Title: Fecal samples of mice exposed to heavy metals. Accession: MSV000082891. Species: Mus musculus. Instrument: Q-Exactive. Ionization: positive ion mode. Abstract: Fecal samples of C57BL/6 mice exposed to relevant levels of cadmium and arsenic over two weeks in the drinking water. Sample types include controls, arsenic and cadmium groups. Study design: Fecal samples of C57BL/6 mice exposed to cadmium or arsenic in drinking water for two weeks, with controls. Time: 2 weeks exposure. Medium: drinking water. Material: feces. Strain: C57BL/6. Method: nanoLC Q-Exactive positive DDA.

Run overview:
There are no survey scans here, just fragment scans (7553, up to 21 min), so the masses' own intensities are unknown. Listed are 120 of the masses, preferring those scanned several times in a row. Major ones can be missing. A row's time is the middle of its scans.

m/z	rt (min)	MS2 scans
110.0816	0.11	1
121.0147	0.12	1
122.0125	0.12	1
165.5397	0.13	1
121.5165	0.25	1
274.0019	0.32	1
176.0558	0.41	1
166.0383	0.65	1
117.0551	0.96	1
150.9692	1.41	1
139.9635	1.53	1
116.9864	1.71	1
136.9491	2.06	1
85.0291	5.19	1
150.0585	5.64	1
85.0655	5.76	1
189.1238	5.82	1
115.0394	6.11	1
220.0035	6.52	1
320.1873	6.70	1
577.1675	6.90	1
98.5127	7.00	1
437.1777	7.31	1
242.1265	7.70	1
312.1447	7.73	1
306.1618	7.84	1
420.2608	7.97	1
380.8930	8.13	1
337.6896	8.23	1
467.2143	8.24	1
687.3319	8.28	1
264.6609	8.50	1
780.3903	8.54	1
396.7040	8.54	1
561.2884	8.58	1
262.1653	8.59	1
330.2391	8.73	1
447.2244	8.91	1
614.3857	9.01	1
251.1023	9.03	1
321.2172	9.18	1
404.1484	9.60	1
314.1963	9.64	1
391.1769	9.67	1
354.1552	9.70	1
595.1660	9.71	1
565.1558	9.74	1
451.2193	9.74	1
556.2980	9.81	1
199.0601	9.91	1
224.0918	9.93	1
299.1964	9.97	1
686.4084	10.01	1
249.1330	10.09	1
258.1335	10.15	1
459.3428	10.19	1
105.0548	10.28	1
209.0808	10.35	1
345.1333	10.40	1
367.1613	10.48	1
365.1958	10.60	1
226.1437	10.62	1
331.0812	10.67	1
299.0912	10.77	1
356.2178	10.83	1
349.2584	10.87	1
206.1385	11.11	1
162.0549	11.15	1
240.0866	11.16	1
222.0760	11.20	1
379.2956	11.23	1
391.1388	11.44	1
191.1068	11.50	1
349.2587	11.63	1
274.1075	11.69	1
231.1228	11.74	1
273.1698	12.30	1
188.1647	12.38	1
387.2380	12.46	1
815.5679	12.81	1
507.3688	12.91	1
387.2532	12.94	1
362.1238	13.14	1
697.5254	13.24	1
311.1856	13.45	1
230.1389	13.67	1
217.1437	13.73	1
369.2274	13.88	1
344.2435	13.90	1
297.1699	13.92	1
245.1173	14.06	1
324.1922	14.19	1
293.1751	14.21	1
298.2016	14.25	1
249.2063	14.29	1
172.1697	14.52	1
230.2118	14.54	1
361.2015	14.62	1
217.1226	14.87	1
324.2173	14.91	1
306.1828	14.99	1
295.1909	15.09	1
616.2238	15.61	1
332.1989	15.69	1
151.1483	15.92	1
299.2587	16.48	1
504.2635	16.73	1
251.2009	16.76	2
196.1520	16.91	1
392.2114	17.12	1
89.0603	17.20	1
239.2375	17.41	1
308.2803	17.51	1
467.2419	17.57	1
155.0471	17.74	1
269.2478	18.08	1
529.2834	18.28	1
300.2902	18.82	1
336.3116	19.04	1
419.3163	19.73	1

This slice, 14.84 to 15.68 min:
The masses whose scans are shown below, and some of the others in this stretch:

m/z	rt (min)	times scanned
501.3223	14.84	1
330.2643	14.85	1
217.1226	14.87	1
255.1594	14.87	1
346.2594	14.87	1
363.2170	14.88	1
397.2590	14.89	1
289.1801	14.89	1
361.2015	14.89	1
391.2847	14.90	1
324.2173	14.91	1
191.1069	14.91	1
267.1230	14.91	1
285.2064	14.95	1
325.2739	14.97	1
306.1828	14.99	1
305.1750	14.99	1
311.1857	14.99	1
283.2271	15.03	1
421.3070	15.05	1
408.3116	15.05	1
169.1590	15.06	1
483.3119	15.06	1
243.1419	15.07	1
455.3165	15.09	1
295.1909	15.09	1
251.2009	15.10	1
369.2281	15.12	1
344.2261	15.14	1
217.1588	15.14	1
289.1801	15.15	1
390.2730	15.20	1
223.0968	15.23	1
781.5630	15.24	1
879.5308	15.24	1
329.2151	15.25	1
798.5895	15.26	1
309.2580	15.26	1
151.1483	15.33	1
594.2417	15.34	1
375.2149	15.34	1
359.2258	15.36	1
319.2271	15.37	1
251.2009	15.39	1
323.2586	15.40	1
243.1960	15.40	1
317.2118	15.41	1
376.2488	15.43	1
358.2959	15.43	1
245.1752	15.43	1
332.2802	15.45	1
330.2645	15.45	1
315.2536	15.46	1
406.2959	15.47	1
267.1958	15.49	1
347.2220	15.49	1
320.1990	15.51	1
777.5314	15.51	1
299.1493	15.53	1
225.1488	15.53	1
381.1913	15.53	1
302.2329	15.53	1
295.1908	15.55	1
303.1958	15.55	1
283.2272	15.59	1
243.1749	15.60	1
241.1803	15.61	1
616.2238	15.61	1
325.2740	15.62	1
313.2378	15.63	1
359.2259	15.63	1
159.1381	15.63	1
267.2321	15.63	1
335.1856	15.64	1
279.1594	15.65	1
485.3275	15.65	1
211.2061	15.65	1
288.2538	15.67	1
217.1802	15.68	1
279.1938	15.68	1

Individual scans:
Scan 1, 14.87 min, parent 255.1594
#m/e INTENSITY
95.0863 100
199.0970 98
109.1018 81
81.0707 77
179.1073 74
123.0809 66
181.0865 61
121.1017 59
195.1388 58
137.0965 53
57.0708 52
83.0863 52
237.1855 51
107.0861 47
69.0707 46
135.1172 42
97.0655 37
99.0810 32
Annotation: Composition C14H23O4+; not identified further. A better scan would help confirm this.
Assigned peaks:
57.0708: C4H9+
69.0707: C5H9+
81.0707: C6H9+
83.0863: C6H11+
95.0863: C7H11+
97.0655: C6H9O+
99.0810: C6H11O+
107.0861: C8H11+
109.1018: C8H13+
121.1017: C9H13+
123.0809: C8H11O+
135.1172: C10H15+
137.0965: C9H13O+
179.1073: C11H15O2+ (C3H8O2 lost)
181.0865: C10H13O3+ (C4H10O lost)
195.1388: C12H19O2+ (C2H4O2 lost)
199.0970: C10H15O4+ (C4H8 lost)

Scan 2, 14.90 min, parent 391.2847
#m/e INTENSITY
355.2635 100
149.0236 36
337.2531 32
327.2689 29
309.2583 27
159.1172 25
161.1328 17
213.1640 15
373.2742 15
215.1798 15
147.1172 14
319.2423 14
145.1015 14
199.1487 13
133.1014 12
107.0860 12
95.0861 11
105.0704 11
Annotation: Likely 12-Ketolithocholic acid, CC(CCC(=O)O)C1CCC2C3CCC4CC(O)CCC4(C)C3CC(=O)C12C or a close isomer (C24H38O4, [M+H]+). Class: Steroids and steroid derivatives.
Assigned peaks:
95.0861: C7H11+
105.0704: C8H9+
107.0860: C8H11+
133.1014: C10H13+
145.1015: C11H13+
147.1172: C11H15+
149.0236: C8H5O3+
159.1172: C12H15+
161.1328: C12H17+
199.1487: C15H19+
213.1640: C16H21+
215.1798: C16H23+
309.2583: C23H33+
319.2423: C24H31+
327.2689: C23H35O+ (CH2O2 + H2O lost)
337.2531: C24H33O+ (3 H2O lost)
355.2635: C24H35O2+ (2 H2O lost)
373.2742: C24H37O3+ (H2O lost)
Candidates for C24H38O4 [M+H]+, with the chance of each:
12-Ketolithocholic acid, CC(CCC(=O)O)C1CCC2C3CCC4CC(O)CCC4(C)C3CC(=O)C12C (0.28)
3beta-Hydroxy-11-oxo-5beta-cholan-24-oic Acid, CC(CCC(=O)O)C1CCC2C3CCC4CC(O)CCC4(C)C3C(=O)CC12C (0.12)
3alpha,7beta-Dihydroxy-5beta-chol-22-en-24-oic Acid, CC(C=CC(=O)O)C1CCC2C3C(O)CC4CC(O)CCC4(C)C3CCC12C (0.06)
7beta-Hydroxy-12-oxo-5beta-cholan-24-oic Acid, CC(CCC(=O)O)C1CCC2C3C(O)CC4CCCCC4(C)C3CC(=O)C12C (0.05)
none of these (0.49)

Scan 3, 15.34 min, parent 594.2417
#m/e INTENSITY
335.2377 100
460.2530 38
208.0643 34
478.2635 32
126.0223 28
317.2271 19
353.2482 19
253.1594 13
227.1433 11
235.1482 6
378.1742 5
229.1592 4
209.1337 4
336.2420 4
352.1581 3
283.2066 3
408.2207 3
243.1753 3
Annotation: Ion C26H44NO10S2+, likely [M+H]+ of C26H43NO10S2; structure open.
Assigned peaks:
126.0223: C2H8NO3S+
208.0643: C7H14NO4S+
209.1337: C16H17+
227.1433: C16H19O+
229.1592: C16H21O+
235.1482: C18H19+
253.1594: C18H21O+
317.2271: C24H29+
335.2377: C24H31O+
353.2482: C24H33O2+
378.1742: C20H28NO4S+
460.2530: C23H40O7S+•
Candidates for C26H43NO10S2 [M+H]+, with the chance of each:
CC(CCC(=O)NCCS(=O)(=O)O)C1CCC2C3C(OS(=O)(=O)O)CC4CC(=O)CCC4(C)C3CC(O)C12C (in silico) (0.10)
CC(CCC(=O)NCCS(=O)(=O)O)C1CCC2C3C(=O)CC4CC(OS(=O)(=O)O)CCC4(C)C3CC(O)C12C (in silico) (0.04)
CC(CCC(=O)NCCS(=O)(=O)O)C1CCC2C3C(O)CC4CC(=O)CCC4(C)C3CC(OS(=O)(=O)O)C12C (in silico) (0.03)
none of these (0.83)

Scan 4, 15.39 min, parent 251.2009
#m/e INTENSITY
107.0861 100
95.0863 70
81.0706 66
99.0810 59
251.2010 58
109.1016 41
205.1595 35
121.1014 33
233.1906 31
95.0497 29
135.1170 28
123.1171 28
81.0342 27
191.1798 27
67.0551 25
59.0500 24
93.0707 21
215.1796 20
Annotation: Composition C16H27O2+; not identified further.
Assigned peaks:
59.0500: C3H7O+
67.0551: C5H7+
81.0342: C5H5O+
81.0706: C6H9+
93.0707: C7H9+
95.0497: C6H7O+
95.0863: C7H11+
99.0810: C6H11O+
107.0861: C8H11+
109.1016: C8H13+
121.1014: C9H13+
123.1171: C9H15+
135.1170: C10H15+
191.1798: C14H23+ (C2H4O2 lost)
205.1595: C14H21O+ (C2H6O lost)
215.1796: C16H23+ (2 H2O lost)
233.1906: C16H25O+ (H2O lost)
251.2010: precursor

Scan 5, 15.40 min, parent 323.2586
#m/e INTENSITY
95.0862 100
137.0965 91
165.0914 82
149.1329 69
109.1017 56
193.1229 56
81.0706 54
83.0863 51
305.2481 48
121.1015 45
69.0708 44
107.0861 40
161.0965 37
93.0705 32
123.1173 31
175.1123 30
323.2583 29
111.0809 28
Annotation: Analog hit: FA 20:4 | [M+H]+ | delta +18.0106 | +H2O. That gives C20H35O3+. Treat the relationship as a lead only.
Assigned peaks:
69.0708: C5H9+
81.0706: C6H9+
83.0863: C6H11+
93.0705: C7H9+
95.0862: C7H11+
107.0861: C8H11+
109.1017: C8H13+
111.0809: C7H11O+
121.1015: C9H13+
123.1173: C9H15+
137.0965: C9H13O+
149.1329: C11H17+
161.0965: C11H13O+
165.0914: C10H13O2+
175.1123: C12H15O+
193.1229: C12H17O2+
305.2481: C20H33O2+ (H2O lost)
323.2583: precursor

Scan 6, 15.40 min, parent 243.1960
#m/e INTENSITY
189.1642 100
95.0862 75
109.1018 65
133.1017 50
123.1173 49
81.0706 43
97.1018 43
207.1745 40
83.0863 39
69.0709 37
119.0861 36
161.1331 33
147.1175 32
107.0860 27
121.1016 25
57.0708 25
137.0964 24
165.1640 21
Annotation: Composition C14H27O3+; not identified further.
Assigned peaks:
57.0708: C4H9+
69.0709: C5H9+
81.0706: C6H9+
83.0863: C6H11+
95.0862: C7H11+
97.1018: C7H13+
107.0860: C8H11+
109.1018: C8H13+
119.0861: C9H11+
121.1016: C9H13+
123.1173: C9H15+
133.1017: C10H13+
147.1175: C11H15+
161.1331: C12H17+
165.1640: C12H21+ (C2H6O3 lost)
189.1642: C14H21+ (3 H2O lost)
207.1745: C14H23O+ (2 H2O lost)

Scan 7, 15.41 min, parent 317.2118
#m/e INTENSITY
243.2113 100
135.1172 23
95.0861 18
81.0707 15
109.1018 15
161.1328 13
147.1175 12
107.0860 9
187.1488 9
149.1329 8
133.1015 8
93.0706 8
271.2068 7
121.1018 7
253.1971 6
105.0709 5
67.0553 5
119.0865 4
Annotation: Composition C20H29O3+; not identified further.
Assigned peaks:
67.0553: C5H7+
81.0707: C6H9+
93.0706: C7H9+
95.0861: C7H11+
105.0709: C8H9+
107.0860: C8H11+
109.1018: C8H13+
119.0865: C9H11+
121.1018: C9H13+
133.1015: C10H13+
135.1172: C10H15+
147.1175: C11H15+
149.1329: C11H17+
161.1328: C12H17+
187.1488: C14H19+
243.2113: C18H27+ (C2H2O3 lost)
253.1971: C19H25+ (CH2O2 + H2O lost)
271.2068: C19H27O+ (CH2O2 lost)

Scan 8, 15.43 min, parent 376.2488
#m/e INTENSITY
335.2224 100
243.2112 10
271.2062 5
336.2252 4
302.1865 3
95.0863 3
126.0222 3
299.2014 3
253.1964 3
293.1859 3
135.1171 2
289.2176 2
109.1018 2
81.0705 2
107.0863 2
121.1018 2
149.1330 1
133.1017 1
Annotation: Best ion formula, uncertain: C22H34NO4+.
Assigned peaks:
243.2112: C18H27+
271.2062: C19H27O+
335.2224: C20H31O4+ (C2H3N lost)

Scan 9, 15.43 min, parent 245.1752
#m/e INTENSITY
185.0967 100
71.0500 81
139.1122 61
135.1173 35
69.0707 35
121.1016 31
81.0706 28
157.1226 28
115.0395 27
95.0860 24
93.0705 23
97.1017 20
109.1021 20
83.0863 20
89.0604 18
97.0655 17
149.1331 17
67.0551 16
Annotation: Ion C13H25O4+, likely [M+H]+ of C13H24O4; structure open.
Assigned peaks:
67.0551: C5H7+
69.0707: C5H9+
71.0500: C4H7O+
81.0706: C6H9+
83.0863: C6H11+
89.0604: C4H9O2+
93.0705: C7H9+
95.0860: C7H11+
97.0655: C6H9O+
97.1017: C7H13+
109.1021: C8H13+
115.0395: C5H7O3+
121.1016: C9H13+
135.1173: C10H15+
139.1122: C9H15O+
149.1331: C11H17+
157.1226: C9H17O2+ (C4H8O2 lost)

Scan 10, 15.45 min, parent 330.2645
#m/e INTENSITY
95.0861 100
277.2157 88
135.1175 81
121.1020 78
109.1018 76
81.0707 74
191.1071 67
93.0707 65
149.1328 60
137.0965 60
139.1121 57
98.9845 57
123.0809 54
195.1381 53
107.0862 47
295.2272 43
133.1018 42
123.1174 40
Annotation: Ion C18H36NO4+, likely [M+NH4]+ of C18H32O4; structure open.
Assigned peaks:
81.0707: C6H9+
93.0707: C7H9+
95.0861: C7H11+
107.0862: C8H11+
109.1018: C8H13+
121.1020: C9H13+
123.0809: C8H11O+
123.1174: C9H15+
133.1018: C10H13+
135.1175: C10H15+
137.0965: C9H13O+
139.1121: C9H15O+
149.1328: C11H17+
295.2272: C18H31O3+ (H2O + NH3 lost)

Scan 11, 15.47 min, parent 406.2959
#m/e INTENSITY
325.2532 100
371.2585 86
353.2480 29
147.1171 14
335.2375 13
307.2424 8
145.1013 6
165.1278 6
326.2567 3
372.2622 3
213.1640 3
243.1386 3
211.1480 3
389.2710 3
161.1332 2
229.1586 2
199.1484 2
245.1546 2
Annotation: Composition C24H40NO4+; not identified further. Class: Steroids and steroid derivatives.
Assigned peaks:
145.1013: C11H13+
147.1171: C11H15+
165.1278: C11H17O+
307.2424: C23H31+
325.2532: C23H33O+
335.2375: C24H31O+
353.2480: C24H33O2+ (2 H2O + NH3 lost)
371.2585: C24H35O3+ (H2O + NH3 lost)

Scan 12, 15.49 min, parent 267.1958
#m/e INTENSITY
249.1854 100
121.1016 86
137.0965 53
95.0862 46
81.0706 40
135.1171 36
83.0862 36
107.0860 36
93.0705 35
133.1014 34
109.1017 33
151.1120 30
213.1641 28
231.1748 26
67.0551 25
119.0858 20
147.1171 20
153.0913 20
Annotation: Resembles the [M+H-2H2O]+ spectrum of FA 18:2;O3 (m/z 293.2111); the precursor differs by -C2H2. That gives C16H27O3+. The formula is firmer than the structure.
Assigned peaks:
67.0551: C5H7+
81.0706: C6H9+
83.0862: C6H11+
93.0705: C7H9+
95.0862: C7H11+
107.0860: C8H11+
109.1017: C8H13+
119.0858: C9H11+
121.1016: C9H13+
133.1014: C10H13+
135.1171: C10H15+
137.0965: C9H13O+
147.1171: C11H15+
151.1120: C10H15O+
213.1641: C16H21+ (3 H2O lost)
231.1748: C16H23O+ (2 H2O lost)
249.1854: C16H25O2+ (H2O lost)

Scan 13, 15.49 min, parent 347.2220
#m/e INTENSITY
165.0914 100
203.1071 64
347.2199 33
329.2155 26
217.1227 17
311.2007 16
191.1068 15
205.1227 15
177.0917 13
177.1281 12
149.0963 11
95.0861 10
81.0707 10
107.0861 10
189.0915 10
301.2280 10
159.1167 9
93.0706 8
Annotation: Ion C21H31O4+, likely [M+H]+ of C21H30O4; structure open.
Assigned peaks:
81.0707: C6H9+
93.0706: C7H9+
95.0861: C7H11+
107.0861: C8H11+
149.0963: C10H13O+
159.1167: C12H15+
165.0914: C10H13O2+
177.0917: C11H13O2+
177.1281: C12H17O+
189.0915: C12H13O2+
191.1068: C12H15O2+
203.1071: C13H15O2+
205.1227: C13H17O2+
217.1227: C14H17O2+
311.2007: C21H27O2+ (2 H2O lost)
347.2199: precursor
Candidates for C21H30O4 [M+H]+, with the chance of each:
Cc1c(C)c2c(c(C)c1O)C=CC(C)(CCCC(C)CCC(=O)O)O2 (in silico) (0.13)
none of these (0.87)

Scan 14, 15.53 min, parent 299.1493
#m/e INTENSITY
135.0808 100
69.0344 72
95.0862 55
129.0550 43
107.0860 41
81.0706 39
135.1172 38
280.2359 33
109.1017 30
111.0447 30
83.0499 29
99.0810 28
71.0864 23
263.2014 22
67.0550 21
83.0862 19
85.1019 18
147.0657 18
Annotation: Composition C15H23O6+; not identified further. Another ion of the same compound would help confirm this.
Assigned peaks:
67.0550: C5H7+
69.0344: C4H5O+
71.0864: C5H11+
81.0706: C6H9+
83.0499: C5H7O+
83.0862: C6H11+
85.1019: C6H13+
95.0862: C7H11+
99.0810: C6H11O+
107.0860: C8H11+
109.1017: C8H13+
111.0447: C6H7O2+
129.0550: C6H9O3+
135.0808: C9H11O+
135.1172: C10H15+
147.0657: C6H11O4+

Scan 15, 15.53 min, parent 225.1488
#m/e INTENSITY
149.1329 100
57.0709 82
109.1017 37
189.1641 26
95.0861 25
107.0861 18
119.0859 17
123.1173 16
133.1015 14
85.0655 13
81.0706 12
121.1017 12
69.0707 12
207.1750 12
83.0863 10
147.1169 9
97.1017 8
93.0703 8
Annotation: Composition C13H21O3+; not identified further.
Assigned peaks:
57.0709: C4H9+
69.0707: C5H9+
81.0706: C6H9+
83.0863: C6H11+
85.0655: C5H9O+
93.0703: C7H9+
95.0861: C7H11+
97.1017: C7H13+
107.0861: C8H11+
109.1017: C8H13+
119.0859: C9H11+
121.1017: C9H13+
123.1173: C9H15+
133.1015: C10H13+ (C3H8O3 lost)
147.1169: C11H15+ (C2H6O3 lost)
149.1329: C11H17+ (C2H4O3 lost)

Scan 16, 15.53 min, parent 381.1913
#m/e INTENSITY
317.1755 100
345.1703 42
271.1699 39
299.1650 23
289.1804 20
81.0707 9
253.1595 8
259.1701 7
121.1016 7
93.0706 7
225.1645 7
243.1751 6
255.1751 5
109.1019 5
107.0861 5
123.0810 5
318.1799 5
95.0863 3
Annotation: Ion C20H29O7+, likely [M+H]+ of C20H28O7; structure open.
Assigned peaks:
81.0707: C6H9+
93.0706: C7H9+
107.0861: C8H11+
109.1019: C8H13+
121.1016: C9H13+
123.0810: C8H11O+
225.1645: C17H21+
243.1751: C17H23O+
253.1595: C18H21O+
255.1751: C18H23O+
259.1701: C17H23O2+
271.1699: C18H23O2+
289.1804: C18H25O3+ (C2H4O4 lost)
299.1650: C19H23O3+
317.1755: C19H25O4+ (CH2O2 + H2O lost)
345.1703: C20H25O5+ (2 H2O lost)

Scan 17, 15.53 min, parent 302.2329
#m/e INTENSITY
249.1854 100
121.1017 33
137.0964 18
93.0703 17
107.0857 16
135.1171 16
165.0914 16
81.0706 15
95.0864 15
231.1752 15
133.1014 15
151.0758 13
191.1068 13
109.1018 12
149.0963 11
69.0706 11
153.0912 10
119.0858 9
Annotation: Ion C16H32NO4+, likely [M+NH4]+ of C16H28O4; structure open.
Assigned peaks:
69.0706: C5H9+
81.0706: C6H9+
93.0703: C7H9+
95.0864: C7H11+
107.0857: C8H11+
109.1018: C8H13+
119.0858: C9H11+
121.1017: C9H13+
133.1014: C10H13+
135.1171: C10H15+
137.0964: C9H13O+
149.0963: C10H13O+
151.0758: C9H11O2+
153.0912: C9H13O2+
165.0914: C10H13O2+
231.1752: C16H23O+
249.1854: C16H25O2+ (2 H2O + NH3 lost)

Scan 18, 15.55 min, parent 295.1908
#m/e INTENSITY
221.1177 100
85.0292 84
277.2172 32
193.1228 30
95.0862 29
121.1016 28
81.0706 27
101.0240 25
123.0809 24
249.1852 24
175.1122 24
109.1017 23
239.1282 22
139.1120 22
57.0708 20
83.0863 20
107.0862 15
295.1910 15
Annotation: Composition C17H27O4+; not identified further.
Assigned peaks:
57.0708: C4H9+
81.0706: C6H9+
83.0863: C6H11+
85.0292: C4H5O2+
95.0862: C7H11+
101.0240: C4H5O3+
107.0862: C8H11+
109.1017: C8H13+
121.1016: C9H13+
123.0809: C8H11O+
139.1120: C9H15O+
175.1122: C12H15O+
193.1228: C12H17O2+
221.1177: C13H17O3+ (C4H10O lost)
239.1282: C13H19O4+ (C4H8 lost)
249.1852: C16H25O2+ (CH2O2 lost)
295.1910: precursor

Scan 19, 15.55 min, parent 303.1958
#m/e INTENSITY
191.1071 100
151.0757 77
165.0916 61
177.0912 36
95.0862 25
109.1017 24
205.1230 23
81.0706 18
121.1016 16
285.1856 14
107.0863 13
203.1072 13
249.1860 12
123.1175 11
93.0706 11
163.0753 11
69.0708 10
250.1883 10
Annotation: Composition C19H27O3+; not identified further.
Assigned peaks:
69.0708: C5H9+
81.0706: C6H9+
93.0706: C7H9+
95.0862: C7H11+
107.0863: C8H11+
109.1017: C8H13+
121.1016: C9H13+
123.1175: C9H15+
151.0757: C9H11O2+
163.0753: C10H11O2+
165.0916: C10H13O2+
177.0912: C11H13O2+
191.1071: C12H15O2+
203.1072: C13H15O2+
205.1230: C13H17O2+ (C6H10O lost)
249.1860: C16H25O2+ (C3H2O lost)
285.1856: C19H25O2+ (H2O lost)

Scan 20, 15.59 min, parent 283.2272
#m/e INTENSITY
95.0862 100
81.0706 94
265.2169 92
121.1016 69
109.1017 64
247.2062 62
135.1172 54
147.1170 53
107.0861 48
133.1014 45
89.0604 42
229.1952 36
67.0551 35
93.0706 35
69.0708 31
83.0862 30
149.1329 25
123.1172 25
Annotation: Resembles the [M+H-H2O]+ spectrum of FA 18:2;O3 (m/z 311.2217); the precursor differs by -CO. Ion formula C17H31O3+. Treat the relationship as a lead only.
Assigned peaks:
67.0551: C5H7+
69.0708: C5H9+
81.0706: C6H9+
83.0862: C6H11+
93.0706: C7H9+
95.0862: C7H11+
107.0861: C8H11+
109.1017: C8H13+
121.1016: C9H13+
123.1172: C9H15+
133.1014: C10H13+
135.1172: C10H15+
147.1170: C11H15+
149.1329: C11H17+
229.1952: C17H25+ (3 H2O lost)
247.2062: C17H27O+ (2 H2O lost)
265.2169: C17H29O2+ (H2O lost)

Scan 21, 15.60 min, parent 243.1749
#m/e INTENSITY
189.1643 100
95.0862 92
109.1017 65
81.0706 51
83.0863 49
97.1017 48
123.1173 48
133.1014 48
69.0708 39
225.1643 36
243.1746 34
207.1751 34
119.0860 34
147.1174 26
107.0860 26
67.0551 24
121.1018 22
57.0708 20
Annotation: Composition C17H23O+; not identified further.
Assigned peaks:
57.0708: C4H9+
67.0551: C5H7+
69.0708: C5H9+
81.0706: C6H9+
83.0863: C6H11+
95.0862: C7H11+
97.1017: C7H13+
107.0860: C8H11+
109.1017: C8H13+
119.0860: C9H11+
121.1018: C9H13+
123.1173: C9H15+
133.1014: C10H13+
147.1174: C11H15+ (C6H8O lost)
189.1643: C14H21+ (C3H2O lost)
225.1643: C17H21+ (H2O lost)
243.1746: precursor

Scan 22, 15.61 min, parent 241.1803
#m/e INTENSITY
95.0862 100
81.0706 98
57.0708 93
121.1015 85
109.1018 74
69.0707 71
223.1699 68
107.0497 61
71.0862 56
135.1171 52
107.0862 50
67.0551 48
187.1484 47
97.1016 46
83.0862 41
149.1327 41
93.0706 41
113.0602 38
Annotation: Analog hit: 8-hydroxy-8-(3-octyloxiran-2-yl)octanoic acid | CCCCCCCCC1OC1C(O)CCCCCCC(=O)O | [M+H-H2O]+ | delta -56.0626 | -C4H8. Ion formula C14H25O3+. The scaffold is a hypothesis.
Assigned peaks:
57.0708: C4H9+
67.0551: C5H7+
69.0707: C5H9+
71.0862: C5H11+
81.0706: C6H9+
83.0862: C6H11+
93.0706: C7H9+
95.0862: C7H11+
97.1016: C7H13+
107.0497: C7H7O+
107.0862: C8H11+
109.1018: C8H13+
121.1015: C9H13+
135.1171: C10H15+
149.1327: C11H17+ (C3H8O3 lost)
187.1484: C14H19+ (3 H2O lost)
223.1699: C14H23O2+ (H2O lost)

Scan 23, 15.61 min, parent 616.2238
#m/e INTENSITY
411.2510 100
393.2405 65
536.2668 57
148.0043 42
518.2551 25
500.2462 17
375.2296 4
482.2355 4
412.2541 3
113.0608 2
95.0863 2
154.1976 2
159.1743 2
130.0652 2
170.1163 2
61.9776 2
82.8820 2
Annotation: Ion C26H43NNaO10S2+, likely [M+Na]+ of C26H43NO10S2; structure open.
Assigned peaks:
411.2510: C24H36NaO4+
518.2551: C26H41NNaO6S+ (H2O4S lost)
536.2668: C26H43NNaO7S+ (SO3 lost)
Candidates for C26H43NO10S2 [M+Na]+, with the chance of each:
CC(CCC(=O)NCCS(=O)(=O)O)C1CCC2C3C(=O)CC4CC(OS(=O)(=O)O)CCC4(C)C3CC(O)C12C (in silico) (0.07)
CC(CCC(=O)NCCS(=O)(=O)O)C1CCC2C3C(OS(=O)(=O)O)CC4CC(=O)CCC4(C)C3CC(O)C12C (in silico) (0.04)
none of these (0.89)

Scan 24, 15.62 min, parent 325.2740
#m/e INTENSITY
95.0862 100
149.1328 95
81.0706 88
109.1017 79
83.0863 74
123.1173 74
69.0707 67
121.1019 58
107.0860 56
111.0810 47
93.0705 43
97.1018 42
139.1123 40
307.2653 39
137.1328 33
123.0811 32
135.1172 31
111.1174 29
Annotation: Composition C20H37O3+; not identified further.
Assigned peaks:
69.0707: C5H9+
81.0706: C6H9+
83.0863: C6H11+
93.0705: C7H9+
95.0862: C7H11+
97.1018: C7H13+
107.0860: C8H11+
109.1017: C8H13+
111.0810: C7H11O+
111.1174: C8H15+
121.1019: C9H13+
123.0811: C8H11O+
123.1173: C9H15+
135.1172: C10H15+
137.1328: C10H17+
139.1123: C9H15O+
149.1328: C11H17+
307.2653: C20H35O2+ (H2O lost)

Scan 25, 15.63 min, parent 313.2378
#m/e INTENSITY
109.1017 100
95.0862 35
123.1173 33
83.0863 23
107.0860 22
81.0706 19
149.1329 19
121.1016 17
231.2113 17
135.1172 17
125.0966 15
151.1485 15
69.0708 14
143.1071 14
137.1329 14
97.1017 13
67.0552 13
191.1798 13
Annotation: Level 3: related to FA 18:2;O, with +O (+15.9949 Da). Formula C18H32O4, [M+H]+. The scaffold is a hypothesis.
Assigned peaks:
67.0552: C5H7+
69.0708: C5H9+
81.0706: C6H9+
83.0863: C6H11+
95.0862: C7H11+
97.1017: C7H13+
107.0860: C8H11+
109.1017: C8H13+
121.1016: C9H13+
123.1173: C9H15+
125.0966: C8H13O+
135.1172: C10H15+
137.1329: C10H17+
149.1329: C11H17+

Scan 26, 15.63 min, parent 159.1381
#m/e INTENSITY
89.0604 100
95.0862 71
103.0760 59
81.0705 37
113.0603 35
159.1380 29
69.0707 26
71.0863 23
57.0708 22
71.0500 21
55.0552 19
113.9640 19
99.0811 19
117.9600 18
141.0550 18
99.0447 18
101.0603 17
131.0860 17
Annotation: Ion C9H19O2+, likely [M+H]+ of C9H18O2; structure open.
Assigned peaks:
55.0552: C4H7+
57.0708: C4H9+
69.0707: C5H9+ (C4H10O2 lost)
71.0500: C4H7O+ (C5H12O lost)
71.0863: C5H11+ (C4H8O2 lost)
81.0705: C6H9+
95.0862: C7H11+
99.0811: C6H11O+ (C3H8O lost)
101.0603: C5H9O2+ (C4H10 lost)
103.0760: C5H11O2+ (C4H8 lost)
159.1380: precursor
Candidates for C9H18O2 [M+H]+, with the chance of each:
Perlargonic acid, CCCCCCCCC(=O)O (0.15)
7-methyloctanoic acid, CC(C)CCCCCC(=O)O (0.14)
6-methyloctanoic acid, CCC(C)CCCCC(=O)O (0.08)
4-Methyl-octanoic Acid, CCCCC(C)CCC(=O)O (0.07)
none of these (0.56)

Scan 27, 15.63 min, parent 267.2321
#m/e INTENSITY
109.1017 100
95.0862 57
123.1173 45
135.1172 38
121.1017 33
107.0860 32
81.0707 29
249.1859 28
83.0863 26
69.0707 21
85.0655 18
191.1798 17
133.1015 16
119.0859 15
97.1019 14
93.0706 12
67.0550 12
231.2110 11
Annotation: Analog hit: FA 18:1 | [M+H]+ | delta -16.0313 | -CH4. Likely C17H30O2, observed as [M+H]+. The link is tentative.
Assigned peaks:
67.0550: C5H7+
69.0707: C5H9+
81.0707: C6H9+
83.0863: C6H11+
85.0655: C5H9O+
93.0706: C7H9+
95.0862: C7H11+
97.1019: C7H13+
107.0860: C8H11+
109.1017: C8H13+
119.0859: C9H11+
121.1017: C9H13+
123.1173: C9H15+
133.1015: C10H13+
135.1172: C10H15+
231.2110: C17H27+ (2 H2O lost)

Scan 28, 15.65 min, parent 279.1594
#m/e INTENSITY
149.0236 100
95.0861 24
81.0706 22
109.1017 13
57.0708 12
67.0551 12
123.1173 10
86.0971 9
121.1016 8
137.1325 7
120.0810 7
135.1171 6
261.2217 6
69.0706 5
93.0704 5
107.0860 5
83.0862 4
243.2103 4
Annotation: C16H22O4, [M+H]+: Dibutyl phthalate or an isomer (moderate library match). O=C(OCCCC)c1ccccc1C(=O)OCCCC.
Assigned peaks:
67.0551: C5H7+
69.0706: C5H9+
81.0706: C6H9+
93.0704: C7H9+
95.0861: C7H11+
109.1017: C8H13+
121.1016: C9H13+
123.1173: C9H15+
135.1171: C10H15+
137.1325: C10H17+
149.0236: C8H5O3+

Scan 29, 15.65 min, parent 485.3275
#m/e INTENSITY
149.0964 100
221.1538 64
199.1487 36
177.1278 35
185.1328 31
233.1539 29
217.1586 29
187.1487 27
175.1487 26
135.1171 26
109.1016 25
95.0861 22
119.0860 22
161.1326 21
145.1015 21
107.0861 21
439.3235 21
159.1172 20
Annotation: Composition C30H45O5+; not identified further.
Assigned peaks:
95.0861: C7H11+
107.0861: C8H11+
109.1016: C8H13+
119.0860: C9H11+
135.1171: C10H15+
145.1015: C11H13+
149.0964: C10H13O+
159.1172: C12H15+
161.1326: C12H17+
175.1487: C13H19+
177.1278: C12H17O+
185.1328: C14H17+
187.1487: C14H19+
199.1487: C15H19+
217.1586: C15H21O+
221.1538: C14H21O2+
233.1539: C15H21O2+
439.3235: C29H43O3+ (CH2O2 lost)

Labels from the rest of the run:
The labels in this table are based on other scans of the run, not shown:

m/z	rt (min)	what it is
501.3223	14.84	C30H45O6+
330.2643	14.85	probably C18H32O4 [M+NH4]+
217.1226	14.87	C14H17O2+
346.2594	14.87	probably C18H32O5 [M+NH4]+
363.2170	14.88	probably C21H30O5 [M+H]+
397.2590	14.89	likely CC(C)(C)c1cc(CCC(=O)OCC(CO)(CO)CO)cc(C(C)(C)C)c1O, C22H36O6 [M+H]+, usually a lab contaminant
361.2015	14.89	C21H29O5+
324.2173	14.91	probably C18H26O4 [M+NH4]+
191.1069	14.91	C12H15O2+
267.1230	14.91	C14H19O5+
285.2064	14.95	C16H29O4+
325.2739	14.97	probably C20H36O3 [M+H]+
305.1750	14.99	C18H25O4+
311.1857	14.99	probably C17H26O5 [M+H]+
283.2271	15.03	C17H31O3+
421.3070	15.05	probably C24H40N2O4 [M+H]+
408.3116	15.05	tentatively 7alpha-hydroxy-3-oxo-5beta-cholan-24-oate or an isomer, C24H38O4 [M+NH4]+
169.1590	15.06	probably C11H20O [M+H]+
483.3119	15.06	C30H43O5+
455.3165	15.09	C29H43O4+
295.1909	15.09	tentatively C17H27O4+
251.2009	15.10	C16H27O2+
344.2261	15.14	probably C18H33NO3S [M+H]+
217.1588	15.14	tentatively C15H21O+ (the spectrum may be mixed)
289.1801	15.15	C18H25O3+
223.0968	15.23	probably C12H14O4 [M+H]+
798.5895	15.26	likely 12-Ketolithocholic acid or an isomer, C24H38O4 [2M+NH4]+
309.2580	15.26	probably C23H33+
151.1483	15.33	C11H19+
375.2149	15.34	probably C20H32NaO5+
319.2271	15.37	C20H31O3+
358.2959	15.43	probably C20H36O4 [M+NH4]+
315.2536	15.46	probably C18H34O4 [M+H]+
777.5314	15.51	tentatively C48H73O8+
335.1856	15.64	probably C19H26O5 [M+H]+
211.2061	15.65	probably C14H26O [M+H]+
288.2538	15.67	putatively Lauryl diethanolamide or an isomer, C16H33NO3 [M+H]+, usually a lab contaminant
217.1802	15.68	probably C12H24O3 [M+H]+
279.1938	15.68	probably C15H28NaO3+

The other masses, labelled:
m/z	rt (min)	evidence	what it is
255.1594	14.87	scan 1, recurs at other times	probably C14H23O4+ (perhaps background, or a peak's tail)
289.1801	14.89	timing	probably [M+H-H2O]+ of the molecule that gives 324.2173 (C18H26O4)
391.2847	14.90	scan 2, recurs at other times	likely 12-Ketolithocholic acid or an isomer, C24H38O4 [M+H]+ (perhaps background, or a peak's tail)
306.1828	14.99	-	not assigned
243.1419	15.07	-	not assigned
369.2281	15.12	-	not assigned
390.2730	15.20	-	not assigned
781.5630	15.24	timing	probably [2M+H]+ of the molecule that gives 798.5895 (likely 12-Ketolithocholic acid or an isomer)
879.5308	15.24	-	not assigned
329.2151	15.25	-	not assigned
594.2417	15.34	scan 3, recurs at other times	probably C26H43NO10S2 [M+H]+ (perhaps background, or a peak's tail)
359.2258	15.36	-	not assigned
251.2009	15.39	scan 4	C16H27O2+
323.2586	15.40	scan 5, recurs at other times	C20H35O3+ (perhaps background, or a peak's tail)
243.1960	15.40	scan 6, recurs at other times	C14H27O3+ (perhaps background, or a peak's tail)
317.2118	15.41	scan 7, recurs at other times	C20H29O3+ (perhaps background, or a peak's tail)
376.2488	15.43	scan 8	tentatively C22H34NO4+
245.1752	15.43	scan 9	probably C13H24O4 [M+H]+
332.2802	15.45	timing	probably [M+NH4]+ of the molecule that gives 315.2536 (C18H34O4)
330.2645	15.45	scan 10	probably C18H32O4 [M+NH4]+
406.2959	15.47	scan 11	C24H40NO4+
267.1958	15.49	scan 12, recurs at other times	C16H27O3+ (perhaps background, or a peak's tail)
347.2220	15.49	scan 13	probably C21H30O4 [M+H]+
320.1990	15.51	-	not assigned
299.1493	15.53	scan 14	probably C15H23O6+
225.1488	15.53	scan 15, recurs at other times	C13H21O3+ (perhaps background, or a peak's tail)
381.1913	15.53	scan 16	probably C20H28O7 [M+H]+
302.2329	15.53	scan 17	probably C16H28O4 [M+NH4]+
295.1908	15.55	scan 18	C17H27O4+
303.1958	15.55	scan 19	C19H27O3+
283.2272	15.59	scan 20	C17H31O3+
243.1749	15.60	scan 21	C17H23O+
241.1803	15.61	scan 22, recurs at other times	C14H25O3+ (perhaps background, or a peak's tail)
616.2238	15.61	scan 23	probably C26H43NO10S2 [M+Na]+
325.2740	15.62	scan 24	C20H37O3+
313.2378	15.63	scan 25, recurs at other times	probably C18H32O4 [M+H]+ (perhaps background, or a peak's tail)
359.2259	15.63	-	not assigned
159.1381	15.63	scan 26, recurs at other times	probably C9H18O2 [M+H]+ (perhaps background, or a peak's tail)
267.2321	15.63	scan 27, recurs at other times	probably C17H30O2 [M+H]+ (perhaps background, or a peak's tail)
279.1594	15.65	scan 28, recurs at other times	tentatively Dibutyl phthalate or an isomer, C16H22O4 [M+H]+, usually a lab contaminant (perhaps background, or a peak's tail)
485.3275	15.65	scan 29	C30H45O5+

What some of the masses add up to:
- At 14.91 min, 2 masses probably come from one molecule, C18H26O4: 324.2173 [M+NH4]+ and 289.1801 [M+H-H2O]+.
- At 15.26 min, 2 masses probably come from one molecule, likely 12-Ketolithocholic acid or an isomer (C24H38O4): 798.5895 [2M+NH4]+ and 781.5630 [2M+H]+.
- At 15.46 min, 2 masses probably come from one molecule, C18H34O4: 315.2536 [M+H]+ and 332.2802 [M+NH4]+.